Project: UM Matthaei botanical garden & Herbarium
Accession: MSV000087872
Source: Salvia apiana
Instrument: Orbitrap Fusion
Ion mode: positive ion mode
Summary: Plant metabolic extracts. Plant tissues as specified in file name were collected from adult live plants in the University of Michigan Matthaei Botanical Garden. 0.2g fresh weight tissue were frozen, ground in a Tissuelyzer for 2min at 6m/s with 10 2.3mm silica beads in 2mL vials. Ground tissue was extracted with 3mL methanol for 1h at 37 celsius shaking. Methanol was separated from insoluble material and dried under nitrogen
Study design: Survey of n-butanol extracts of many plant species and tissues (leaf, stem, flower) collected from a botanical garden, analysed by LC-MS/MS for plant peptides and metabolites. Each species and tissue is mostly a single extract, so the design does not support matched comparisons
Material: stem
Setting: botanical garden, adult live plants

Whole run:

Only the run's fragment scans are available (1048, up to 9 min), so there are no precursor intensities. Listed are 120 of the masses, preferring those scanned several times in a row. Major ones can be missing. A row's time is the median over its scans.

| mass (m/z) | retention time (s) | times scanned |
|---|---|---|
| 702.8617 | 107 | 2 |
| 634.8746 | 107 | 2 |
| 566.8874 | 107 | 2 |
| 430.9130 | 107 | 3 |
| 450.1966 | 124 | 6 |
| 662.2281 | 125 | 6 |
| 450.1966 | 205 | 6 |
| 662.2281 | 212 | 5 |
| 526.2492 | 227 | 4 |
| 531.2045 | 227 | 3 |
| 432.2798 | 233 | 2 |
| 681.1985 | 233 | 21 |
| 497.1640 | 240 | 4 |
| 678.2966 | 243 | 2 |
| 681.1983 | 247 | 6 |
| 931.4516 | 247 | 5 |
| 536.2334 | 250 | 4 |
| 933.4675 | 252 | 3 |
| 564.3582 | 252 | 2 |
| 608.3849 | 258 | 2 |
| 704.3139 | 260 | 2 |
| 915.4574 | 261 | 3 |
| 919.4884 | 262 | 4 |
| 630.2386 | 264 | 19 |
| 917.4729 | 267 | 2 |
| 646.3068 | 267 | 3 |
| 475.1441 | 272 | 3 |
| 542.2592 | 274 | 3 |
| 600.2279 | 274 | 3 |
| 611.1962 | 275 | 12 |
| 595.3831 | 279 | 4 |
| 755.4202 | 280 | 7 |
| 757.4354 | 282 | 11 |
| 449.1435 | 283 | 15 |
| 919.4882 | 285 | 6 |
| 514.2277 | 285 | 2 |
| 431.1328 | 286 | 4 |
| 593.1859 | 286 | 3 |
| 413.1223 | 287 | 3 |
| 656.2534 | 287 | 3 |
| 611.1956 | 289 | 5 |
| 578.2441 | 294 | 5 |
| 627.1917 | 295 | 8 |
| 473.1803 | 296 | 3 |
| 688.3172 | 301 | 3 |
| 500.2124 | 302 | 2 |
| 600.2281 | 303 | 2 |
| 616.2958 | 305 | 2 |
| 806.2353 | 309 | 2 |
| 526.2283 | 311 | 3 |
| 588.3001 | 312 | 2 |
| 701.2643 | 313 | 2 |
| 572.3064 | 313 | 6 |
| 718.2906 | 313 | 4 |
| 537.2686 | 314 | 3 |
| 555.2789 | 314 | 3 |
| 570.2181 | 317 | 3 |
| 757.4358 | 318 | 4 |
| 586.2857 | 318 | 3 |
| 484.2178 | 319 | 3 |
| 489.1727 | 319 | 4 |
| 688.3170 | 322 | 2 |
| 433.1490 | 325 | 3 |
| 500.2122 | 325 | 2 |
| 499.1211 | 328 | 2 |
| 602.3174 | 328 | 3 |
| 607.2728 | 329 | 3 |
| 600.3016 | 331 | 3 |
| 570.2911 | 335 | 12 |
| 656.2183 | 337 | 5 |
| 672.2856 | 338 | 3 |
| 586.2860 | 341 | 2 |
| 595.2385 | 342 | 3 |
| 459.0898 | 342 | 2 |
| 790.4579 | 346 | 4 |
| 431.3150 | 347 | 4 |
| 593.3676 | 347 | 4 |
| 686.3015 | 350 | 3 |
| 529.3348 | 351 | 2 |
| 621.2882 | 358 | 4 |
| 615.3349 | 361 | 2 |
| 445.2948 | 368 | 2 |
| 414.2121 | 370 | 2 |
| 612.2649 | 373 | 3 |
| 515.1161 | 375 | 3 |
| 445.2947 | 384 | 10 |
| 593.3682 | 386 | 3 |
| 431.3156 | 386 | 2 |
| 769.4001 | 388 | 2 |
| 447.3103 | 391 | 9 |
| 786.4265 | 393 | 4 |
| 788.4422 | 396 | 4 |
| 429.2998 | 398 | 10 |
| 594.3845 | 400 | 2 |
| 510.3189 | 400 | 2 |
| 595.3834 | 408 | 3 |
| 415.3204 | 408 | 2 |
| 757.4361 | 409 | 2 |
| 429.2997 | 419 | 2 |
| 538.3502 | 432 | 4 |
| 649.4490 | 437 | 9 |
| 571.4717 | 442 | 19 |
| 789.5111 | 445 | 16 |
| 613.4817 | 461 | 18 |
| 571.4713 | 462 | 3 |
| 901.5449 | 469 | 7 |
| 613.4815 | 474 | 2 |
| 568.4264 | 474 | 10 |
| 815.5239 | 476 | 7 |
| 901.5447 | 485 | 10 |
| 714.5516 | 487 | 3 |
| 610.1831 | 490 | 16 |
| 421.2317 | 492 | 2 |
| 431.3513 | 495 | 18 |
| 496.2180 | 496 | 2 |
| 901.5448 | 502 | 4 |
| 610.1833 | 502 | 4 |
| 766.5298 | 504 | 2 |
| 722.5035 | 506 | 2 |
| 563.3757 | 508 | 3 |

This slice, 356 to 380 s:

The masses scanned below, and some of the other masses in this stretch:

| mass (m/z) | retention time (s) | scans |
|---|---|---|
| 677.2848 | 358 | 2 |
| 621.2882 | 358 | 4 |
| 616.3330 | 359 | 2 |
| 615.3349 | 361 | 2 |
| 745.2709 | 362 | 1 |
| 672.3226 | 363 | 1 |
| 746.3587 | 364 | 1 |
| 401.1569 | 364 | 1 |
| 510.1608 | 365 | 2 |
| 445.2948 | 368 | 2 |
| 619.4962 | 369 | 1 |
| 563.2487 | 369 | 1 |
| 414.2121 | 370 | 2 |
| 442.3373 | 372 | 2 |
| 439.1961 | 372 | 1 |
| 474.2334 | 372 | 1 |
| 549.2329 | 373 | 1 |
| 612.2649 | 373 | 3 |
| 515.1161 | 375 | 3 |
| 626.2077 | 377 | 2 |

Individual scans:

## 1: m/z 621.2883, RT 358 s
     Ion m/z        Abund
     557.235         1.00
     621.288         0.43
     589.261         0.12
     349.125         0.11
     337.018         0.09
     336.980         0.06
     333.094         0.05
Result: Ion formula probably C30H46NaO12+.
Fragment ions:
- 333.094 = C15H18NaO7+
- 336.980 = C11H6NaO11+
- 349.125 = C16H22NaO7+
- 589.261 = C29H42NaO11+ (loss of CH4O)
- 621.288 = C30H46NaO12+ (precursor)

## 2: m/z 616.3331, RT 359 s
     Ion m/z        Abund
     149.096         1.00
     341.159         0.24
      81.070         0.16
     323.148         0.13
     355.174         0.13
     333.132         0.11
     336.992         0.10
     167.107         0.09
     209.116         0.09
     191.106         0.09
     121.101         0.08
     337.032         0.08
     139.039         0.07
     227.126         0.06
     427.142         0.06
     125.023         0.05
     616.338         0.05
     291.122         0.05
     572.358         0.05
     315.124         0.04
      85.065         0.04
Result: Fragments with one fitting formula: 125.023 C6H5O3+, 121.101 C9H13+, 81.070 C6H9+. Formula: undetermined. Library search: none.

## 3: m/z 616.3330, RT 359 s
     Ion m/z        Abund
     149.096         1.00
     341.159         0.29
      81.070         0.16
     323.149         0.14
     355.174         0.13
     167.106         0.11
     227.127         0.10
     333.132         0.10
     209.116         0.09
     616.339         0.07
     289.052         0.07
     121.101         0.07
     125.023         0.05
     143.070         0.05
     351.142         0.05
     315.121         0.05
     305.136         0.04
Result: Ion formula probably C30H50NO12+. This ion alone may not settle the call.
Fragment ions:
- 81.070 = C6H9+
- 121.101 = C9H13+
- 125.023 = C6H5O3+
- 143.070 = C7H11O3+
- 149.096 = C10H13O+
- 167.106 = C10H15O2+
- 209.116 = C12H17O3+
- 227.127 = C12H19O4+
- 315.121 = C18H19O5+
- 323.149 = C17H23O6+
- 333.132 = C18H21O6+
- 341.159 = C17H25O7+
- 351.142 = C18H23O7+
- 355.174 = C18H27O7+
- 616.339 = C30H50NO12+ (precursor)

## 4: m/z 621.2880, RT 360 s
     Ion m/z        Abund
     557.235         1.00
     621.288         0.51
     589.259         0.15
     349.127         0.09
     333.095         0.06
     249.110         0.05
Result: Ion formula probably C30H46NaO12+.
Fragment ions:
- 249.110 = C12H18NaO4+
- 333.095 = C15H18NaO7+
- 589.259 = C29H42NaO11+ (loss of CH4O)
- 621.288 = C30H46NaO12+ (precursor)

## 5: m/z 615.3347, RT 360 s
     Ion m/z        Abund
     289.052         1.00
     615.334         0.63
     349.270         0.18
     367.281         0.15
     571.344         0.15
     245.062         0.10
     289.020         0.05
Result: Ion C29H52NaO12+, likely [M+Na]+ of C29H52O12; structure open.
Fragment ions:
- 245.062 = C8H14NaO7+
- 289.020 = C10H9O10+
- 289.052 = C9H14NaO9+
- 349.270 = C20H38NaO3+
- 367.281 = C20H40NaO4+
- 571.344 = C28H52NaO10+ (loss of CO2)
- 615.334 = C29H52NaO12+ (precursor)

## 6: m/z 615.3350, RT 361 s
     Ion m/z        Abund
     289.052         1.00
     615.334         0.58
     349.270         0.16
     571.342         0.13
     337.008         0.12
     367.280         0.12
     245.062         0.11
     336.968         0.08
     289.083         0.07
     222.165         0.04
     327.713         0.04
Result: Ion C29H52NaO12+, likely [M+Na]+ of C29H52O12; structure open.
Fragment ions:
- 245.062 = C8H14NaO7+
- 289.052 = C9H14NaO9+
- 349.270 = C20H38NaO3+
- 367.280 = C20H40NaO4+
- 571.342 = C28H52NaO10+ (loss of CO2)
- 615.334 = C29H52NaO12+ (precursor)

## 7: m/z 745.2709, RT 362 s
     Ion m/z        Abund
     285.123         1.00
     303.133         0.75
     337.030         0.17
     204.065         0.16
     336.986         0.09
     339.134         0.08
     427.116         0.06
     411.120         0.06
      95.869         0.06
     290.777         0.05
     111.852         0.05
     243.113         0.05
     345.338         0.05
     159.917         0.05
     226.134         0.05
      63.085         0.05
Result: Ion C38H41N4O12+, likely [M+H]+ of C38H40N4O12; structure open.
Candidates for C38H40N4O12 [M+H]+, with the chance of each:
- COC(=O)C1C(=O)c2c([nH]c(Cc3[nH]c(C=O)c(C)c3CCOC(=O)CC(=O)O)c2C)C1c1[nH]c(C=C2NC(=O)C(C3CO3)=C2C)c(C)c1CCC(=O)O (in silico): 19%
- other: 81%
Fragment ions:
- 204.065 = C11H10NO3+
- 226.134 = C14H16N3+
- 243.113 = C14H15N2O2+
- 285.123 = C16H17N2O3+
- 303.133 = C16H19N2O4+
- 339.134 = C19H19N2O4+
- 411.120 = C21H19N2O7+

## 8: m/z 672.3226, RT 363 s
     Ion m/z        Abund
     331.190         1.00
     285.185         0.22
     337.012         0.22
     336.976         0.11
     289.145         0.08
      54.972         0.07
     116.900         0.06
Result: Ion C32H50NO14+, likely [M+NH4]+ of C32H46O14; structure open.
Candidates for C32H46O14 [M+NH4]+, with the chance of each:
- C=C1CCC2C(C)(C(=O)OC3OC(CO)C(O)C(O)C3OC3OC(CO)C(O)C(O)C3O)CCCC2(C)C1CC(=O)c1ccoc1: 20%
- other: 80%
Fragment ions:
- 285.185 = C19H25O2+
- 331.190 = C20H27O4+

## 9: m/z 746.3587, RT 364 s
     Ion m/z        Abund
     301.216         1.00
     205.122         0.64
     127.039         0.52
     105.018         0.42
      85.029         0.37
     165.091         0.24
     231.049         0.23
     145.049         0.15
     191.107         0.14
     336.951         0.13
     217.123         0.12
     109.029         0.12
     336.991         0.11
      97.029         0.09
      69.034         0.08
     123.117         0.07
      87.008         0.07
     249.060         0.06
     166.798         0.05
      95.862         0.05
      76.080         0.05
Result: Ion C35H56NO16+, likely [M+NH4]+ of C35H52O16; structure open.
Fragment ions:
- 69.034 = C4H5O+
- 85.029 = C4H5O2+
- 87.008 = C3H3O3+
- 97.029 = C5H5O2+
- 105.018 = C3H5O4+
- 109.029 = C6H5O2+
- 123.117 = C9H15+
- 127.039 = C6H7O3+
- 145.049 = C6H9O4+
- 165.091 = C10H13O2+
- 191.107 = C12H15O2+
- 205.122 = C13H17O2+
- 217.123 = C14H17O2+
- 231.049 = C9H11O7+
- 249.060 = C9H13O8+
- 301.216 = C20H29O2+
- 336.991 = C9H7NO13+•

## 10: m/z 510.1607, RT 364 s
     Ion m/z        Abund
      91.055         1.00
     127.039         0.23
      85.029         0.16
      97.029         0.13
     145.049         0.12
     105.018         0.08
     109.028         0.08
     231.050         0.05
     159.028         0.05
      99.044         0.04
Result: Ion C23H28NO12+, likely [M+NH4]+ of C23H24O12; structure open.
Fragment ions:
- 85.029 = C4H5O2+
- 91.055 = C7H7+
- 97.029 = C5H5O2+
- 99.044 = C5H7O2+
- 105.018 = C3H5O4+
- 109.028 = C6H5O2+
- 127.039 = C6H7O3+
- 145.049 = C6H9O4+
- 159.028 = C6H7O5+
- 231.050 = C9H11O7+

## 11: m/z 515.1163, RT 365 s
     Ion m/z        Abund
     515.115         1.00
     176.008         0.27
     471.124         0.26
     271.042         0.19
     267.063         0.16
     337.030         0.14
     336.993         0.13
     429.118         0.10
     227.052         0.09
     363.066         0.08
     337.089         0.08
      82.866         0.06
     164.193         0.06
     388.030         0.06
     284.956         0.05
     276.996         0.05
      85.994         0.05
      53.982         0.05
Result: Ion C23H24NaO12+, likely [M+Na]+ of C23H24O12; structure open.
Fragment ions:
- 176.008 = C7H5NaO4+•
- 227.052 = C8H12NaO6+
- 267.063 = C14H12NaO4+
- 271.042 = C9H12NaO8+
- 276.996 = C10H6NaO8+
- 337.089 = C14H18NaO8+
- 429.118 = C22H21O9+ (loss of CH3NaO3)
- 471.124 = C22H24NaO10+ (loss of CO2)
- 515.115 = C23H24NaO12+ (precursor)

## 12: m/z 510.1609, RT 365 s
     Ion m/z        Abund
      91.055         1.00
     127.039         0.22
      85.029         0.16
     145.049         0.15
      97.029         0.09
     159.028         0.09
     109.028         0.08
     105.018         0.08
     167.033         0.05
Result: Ion C23H28NO12+, likely [M+NH4]+ of C23H24O12; structure open.
Fragment ions:
- 85.029 = C4H5O2+
- 91.055 = C7H7+
- 97.029 = C5H5O2+
- 105.018 = C3H5O4+
- 109.028 = C6H5O2+
- 127.039 = C6H7O3+
- 145.049 = C6H9O4+
- 159.028 = C6H7O5+
- 167.033 = C8H7O4+

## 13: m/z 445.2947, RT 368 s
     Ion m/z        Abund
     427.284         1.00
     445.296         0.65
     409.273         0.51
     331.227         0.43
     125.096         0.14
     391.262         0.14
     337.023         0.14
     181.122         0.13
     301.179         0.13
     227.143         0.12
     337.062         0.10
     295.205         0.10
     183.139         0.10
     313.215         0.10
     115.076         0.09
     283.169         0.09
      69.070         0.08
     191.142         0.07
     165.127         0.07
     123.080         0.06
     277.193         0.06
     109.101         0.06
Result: The ion is C27H41O5+.
Fragment ions:
- 69.070 = C5H9+
- 109.101 = C8H13+
- 115.076 = C6H11O2+
- 123.080 = C8H11O+
- 125.096 = C8H13O+
- 165.127 = C11H17O+
- 181.122 = C11H17O2+
- 183.139 = C11H19O2+
- 191.142 = C13H19O+
- 227.143 = C16H19O+
- 283.169 = C19H23O2+
- 295.205 = C21H27O+
- 301.179 = C19H25O3+
- 313.215 = C21H29O2+
- 331.227 = C21H31O3+
- 391.262 = C27H35O2+ (loss of 3 H2O)
- 409.273 = C27H37O3+ (loss of 2 H2O)
- 427.284 = C27H39O4+ (loss of H2O)
- 445.296 = C27H41O5+ (precursor)

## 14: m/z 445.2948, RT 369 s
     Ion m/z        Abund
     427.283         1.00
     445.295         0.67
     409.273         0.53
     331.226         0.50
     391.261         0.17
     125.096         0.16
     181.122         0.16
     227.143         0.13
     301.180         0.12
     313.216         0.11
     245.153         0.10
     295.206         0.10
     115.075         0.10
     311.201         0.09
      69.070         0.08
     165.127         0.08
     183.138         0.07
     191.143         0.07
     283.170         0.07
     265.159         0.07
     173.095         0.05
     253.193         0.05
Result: The ion is C27H41O5+.
Fragment ions:
- 69.070 = C5H9+
- 115.075 = C6H11O2+
- 125.096 = C8H13O+
- 165.127 = C11H17O+
- 173.095 = C12H13O+
- 181.122 = C11H17O2+
- 183.138 = C11H19O2+
- 191.143 = C13H19O+
- 227.143 = C16H19O+
- 245.153 = C16H21O2+
- 283.170 = C19H23O2+
- 295.206 = C21H27O+
- 301.180 = C19H25O3+
- 311.201 = C21H27O2+
- 313.216 = C21H29O2+
- 331.226 = C21H31O3+
- 409.273 = C27H37O3+ (loss of 2 H2O)
- 427.283 = C27H39O4+ (loss of H2O)
- 445.295 = C27H41O5+ (precursor)

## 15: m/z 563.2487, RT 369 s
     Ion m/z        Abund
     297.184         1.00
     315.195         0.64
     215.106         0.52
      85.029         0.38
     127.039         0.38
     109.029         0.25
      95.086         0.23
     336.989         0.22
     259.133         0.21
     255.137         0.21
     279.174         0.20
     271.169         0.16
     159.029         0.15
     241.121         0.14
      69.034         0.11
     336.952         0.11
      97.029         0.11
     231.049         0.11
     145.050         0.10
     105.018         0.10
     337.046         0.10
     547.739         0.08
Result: Ion C29H39O11+, likely [M+H]+ of C29H38O11; structure open.
Fragment ions:
- 69.034 = C4H5O+
- 85.029 = C4H5O2+
- 95.086 = C7H11+
- 97.029 = C5H5O2+
- 105.018 = C3H5O4+
- 109.029 = C6H5O2+
- 127.039 = C6H7O3+
- 145.050 = C6H9O4+
- 159.029 = C6H7O5+
- 215.106 = C14H15O2+
- 231.049 = C9H11O7+
- 241.121 = C16H17O2+
- 255.137 = C17H19O2+
- 259.133 = C16H19O3+
- 271.169 = C18H23O2+
- 279.174 = C20H23O+
- 297.184 = C20H25O2+
- 315.195 = C20H27O3+

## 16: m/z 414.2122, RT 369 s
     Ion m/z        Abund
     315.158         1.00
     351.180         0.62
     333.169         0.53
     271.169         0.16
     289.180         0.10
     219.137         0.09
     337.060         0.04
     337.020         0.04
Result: Ion C20H32NO8+, likely [M+NH4]+ of C20H28O8; structure open.
Fragment ions:
- 219.137 = C14H19O2+
- 271.169 = C18H23O2+
- 289.180 = C18H25O3+
- 315.158 = C19H23O4+
- 333.169 = C19H25O5+
- 351.180 = C19H27O6+ (loss of CH5NO2)

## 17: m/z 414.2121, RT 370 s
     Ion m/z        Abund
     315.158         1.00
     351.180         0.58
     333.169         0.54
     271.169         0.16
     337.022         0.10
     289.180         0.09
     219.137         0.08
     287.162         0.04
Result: Ion C20H32NO8+, likely [M+NH4]+ of C20H28O8; structure open.
Fragment ions:
- 219.137 = C14H19O2+
- 271.169 = C18H23O2+
- 289.180 = C18H25O3+
- 315.158 = C19H23O4+
- 333.169 = C19H25O5+
- 351.180 = C19H27O6+ (loss of CH5NO2)

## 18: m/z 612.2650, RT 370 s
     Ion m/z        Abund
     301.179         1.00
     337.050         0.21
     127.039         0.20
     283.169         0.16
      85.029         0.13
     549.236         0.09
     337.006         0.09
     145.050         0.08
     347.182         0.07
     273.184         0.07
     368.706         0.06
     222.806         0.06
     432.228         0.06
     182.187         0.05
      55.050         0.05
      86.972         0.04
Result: Ion formula probably C29H42NO13+.
Fragment ions:
- 85.029 = C4H5O2+
- 127.039 = C6H7O3+
- 145.050 = C6H9O4+
- 273.184 = C18H25O2+
- 283.169 = C19H23O2+
- 301.179 = C19H25O3+

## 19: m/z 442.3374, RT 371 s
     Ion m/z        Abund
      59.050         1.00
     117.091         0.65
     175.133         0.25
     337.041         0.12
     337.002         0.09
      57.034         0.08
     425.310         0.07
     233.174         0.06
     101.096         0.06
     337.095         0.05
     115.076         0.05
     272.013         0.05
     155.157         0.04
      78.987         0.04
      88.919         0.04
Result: Likely PPG (7), CC(O)COC(C)COC(C)COC(C)COC(C)COC(C)COC(C)CO (C21H44O8, [M+NH4]+).
Candidates for C21H44O8 [M+NH4]+, with the chance of each:
- PPG (7), CC(O)COC(C)COC(C)COC(C)COC(C)COC(C)COC(C)CO: 85%
- CC(O)COCC(C)OCC(C)OCC(C)OCC(C)OCC(C)OCC(C)O: 3%
- other: 12%
Fragment ions:
- 57.034 = C3H5O+
- 59.050 = C3H7O+
- 101.096 = C6H13O+
- 115.076 = C6H11O2+
- 117.091 = C6H13O2+
- 175.133 = C9H19O3+
- 233.174 = C12H25O4+
- 425.310 = C21H45O8+ (loss of NH3)

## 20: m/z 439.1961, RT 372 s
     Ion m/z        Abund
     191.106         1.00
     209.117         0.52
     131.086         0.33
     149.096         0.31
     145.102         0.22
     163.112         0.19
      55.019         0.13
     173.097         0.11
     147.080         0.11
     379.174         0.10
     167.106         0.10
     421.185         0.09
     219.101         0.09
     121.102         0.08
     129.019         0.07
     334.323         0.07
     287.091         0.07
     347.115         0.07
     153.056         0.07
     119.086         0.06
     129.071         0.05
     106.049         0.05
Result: Ion formula probably C22H31O9+.
Fragment ions:
- 55.019 = C3H3O+
- 119.086 = C9H11+
- 121.102 = C9H13+
- 129.019 = C5H5O4+
- 129.071 = C10H9+
- 131.086 = C10H11+
- 145.102 = C11H13+
- 147.080 = C10H11O+
- 149.096 = C10H13O+
- 163.112 = C11H15O+
- 167.106 = C10H15O2+
- 173.097 = C12H13O+
- 191.106 = C12H15O2+
- 209.117 = C12H17O3+
- 219.101 = C13H15O3+
- 379.174 = C20H27O7+ (loss of C2H4O2)
- 421.185 = C22H29O8+ (loss of H2O)

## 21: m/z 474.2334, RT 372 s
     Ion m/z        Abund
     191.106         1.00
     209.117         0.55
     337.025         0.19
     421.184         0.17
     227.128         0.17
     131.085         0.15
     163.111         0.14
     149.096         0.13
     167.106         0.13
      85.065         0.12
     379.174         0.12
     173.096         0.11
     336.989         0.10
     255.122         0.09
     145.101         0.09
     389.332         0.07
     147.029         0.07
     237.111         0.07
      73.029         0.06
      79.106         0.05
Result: Ion formula probably C22H36NO10+. This ion alone may not settle the call.
Fragment ions:
- 73.029 = C3H5O2+
- 85.065 = C5H9O+
- 131.085 = C10H11+
- 145.101 = C11H13+
- 147.029 = C5H7O5+
- 149.096 = C10H13O+
- 163.111 = C11H15O+
- 167.106 = C10H15O2+
- 173.096 = C12H13O+
- 191.106 = C12H15O2+
- 209.117 = C12H17O3+
- 227.128 = C12H19O4+
- 237.111 = C13H17O4+
- 255.122 = C13H19O5+
- 379.174 = C20H27O7+
- 421.184 = C22H29O8+ (loss of 2 H2O + NH3)

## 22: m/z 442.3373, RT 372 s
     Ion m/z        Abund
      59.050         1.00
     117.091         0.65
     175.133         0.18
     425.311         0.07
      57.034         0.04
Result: Likely PPG (7), CC(O)COC(C)COC(C)COC(C)COC(C)COC(C)COC(C)CO (C21H44O8, [M+NH4]+).
Candidates for C21H44O8 [M+NH4]+, with the chance of each:
- PPG (7), CC(O)COC(C)COC(C)COC(C)COC(C)COC(C)COC(C)CO: 86%
- CC(O)COCC(C)OCC(C)OCC(C)OCC(C)OCC(C)OCC(C)O: 3%
- other: 11%
Fragment ions:
- 57.034 = C3H5O+
- 59.050 = C3H7O+
- 117.091 = C6H13O2+
- 175.133 = C9H19O3+
- 425.311 = C21H45O8+ (loss of NH3)

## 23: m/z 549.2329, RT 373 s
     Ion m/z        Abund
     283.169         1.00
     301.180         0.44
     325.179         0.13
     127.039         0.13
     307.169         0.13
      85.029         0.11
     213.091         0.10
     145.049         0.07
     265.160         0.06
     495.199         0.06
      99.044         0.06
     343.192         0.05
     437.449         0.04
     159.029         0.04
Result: Ion formula probably C28H37O11+.
Fragment ions:
- 85.029 = C4H5O2+
- 99.044 = C5H7O2+
- 127.039 = C6H7O3+
- 145.049 = C6H9O4+
- 159.029 = C6H7O5+
- 213.091 = C14H13O2+
- 265.160 = C19H21O+
- 283.169 = C19H23O2+
- 301.180 = C19H25O3+
- 307.169 = C21H23O2+
- 325.179 = C21H25O3+
- 343.192 = C21H27O4+
- 495.199 = C28H31O8+ (loss of 3 H2O)

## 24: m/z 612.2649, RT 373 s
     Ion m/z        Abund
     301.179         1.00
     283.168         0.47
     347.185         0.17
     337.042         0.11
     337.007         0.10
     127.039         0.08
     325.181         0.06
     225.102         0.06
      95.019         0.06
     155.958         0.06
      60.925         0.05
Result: Ion formula probably C29H42NO13+.
Fragment ions:
- 127.039 = C6H7O3+
- 283.168 = C19H23O2+
- 301.179 = C19H25O3+
- 325.181 = C21H25O3+
- 337.007 = C13H7NO10+•
- 337.042 = C11H13O12+
- 347.185 = C20H27O5+

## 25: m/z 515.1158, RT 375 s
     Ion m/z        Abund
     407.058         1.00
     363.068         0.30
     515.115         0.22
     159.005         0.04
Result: Ion C23H24NaO12+, likely [M+Na]+ of C23H24O12; structure open.
Fragment ions:
- 159.005 = C7H4NaO3+
- 363.068 = C15H16NaO9+
- 407.058 = C16H16NaO11+
- 515.115 = C23H24NaO12+ (precursor)

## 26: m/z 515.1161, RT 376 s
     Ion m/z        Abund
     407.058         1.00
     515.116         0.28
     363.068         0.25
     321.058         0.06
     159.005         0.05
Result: Ion C23H24NaO12+, likely [M+Na]+ of C23H24O12; structure open.
Fragment ions:
- 159.005 = C7H4NaO3+
- 321.058 = C13H14NaO8+
- 363.068 = C15H16NaO9+
- 407.058 = C16H16NaO11+
- 515.116 = C23H24NaO12+ (precursor)

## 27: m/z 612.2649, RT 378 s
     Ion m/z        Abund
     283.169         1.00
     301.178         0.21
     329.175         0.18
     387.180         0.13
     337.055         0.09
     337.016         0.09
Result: Ion formula probably C29H42NO13+.
Fragment ions:
- 283.169 = C19H23O2+
- 301.178 = C19H25O3+
- 329.175 = C20H25O4+
- 337.055 = C15H13O9+
- 387.180 = C22H27O6+

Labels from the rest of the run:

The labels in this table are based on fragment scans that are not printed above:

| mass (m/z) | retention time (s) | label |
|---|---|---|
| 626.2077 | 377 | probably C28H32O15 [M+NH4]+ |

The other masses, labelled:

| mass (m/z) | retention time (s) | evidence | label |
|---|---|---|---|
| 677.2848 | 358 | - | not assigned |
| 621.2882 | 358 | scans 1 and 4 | tentatively C30H46NaO12+ |
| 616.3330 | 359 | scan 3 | tentatively C30H50NO12+ |
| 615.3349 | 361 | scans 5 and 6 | probably C29H52O12 [M+Na]+ |
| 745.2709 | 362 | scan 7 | probably C38H40N4O12 [M+H]+ |
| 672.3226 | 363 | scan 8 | probably C32H46O14 [M+NH4]+ |
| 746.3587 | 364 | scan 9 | probably C35H52O16 [M+NH4]+ |
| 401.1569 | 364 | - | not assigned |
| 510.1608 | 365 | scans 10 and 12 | probably C23H24O12 [M+NH4]+ |
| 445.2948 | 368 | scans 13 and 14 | C27H41O5+ |
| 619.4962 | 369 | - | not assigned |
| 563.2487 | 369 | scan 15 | probably C29H38O11 [M+H]+ |
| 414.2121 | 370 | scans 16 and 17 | probably C20H28O8 [M+NH4]+ |
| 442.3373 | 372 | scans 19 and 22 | likely PPG (7), C21H44O8 [M+NH4]+, usually a lab contaminant |
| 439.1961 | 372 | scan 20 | tentatively C22H31O9+ |
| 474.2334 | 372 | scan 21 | tentatively C22H36NO10+ |
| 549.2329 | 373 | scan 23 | tentatively C28H37O11+ |
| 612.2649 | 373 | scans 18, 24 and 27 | tentatively C29H42NO13+ |
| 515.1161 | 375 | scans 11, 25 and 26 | probably C23H24O12 [M+Na]+ |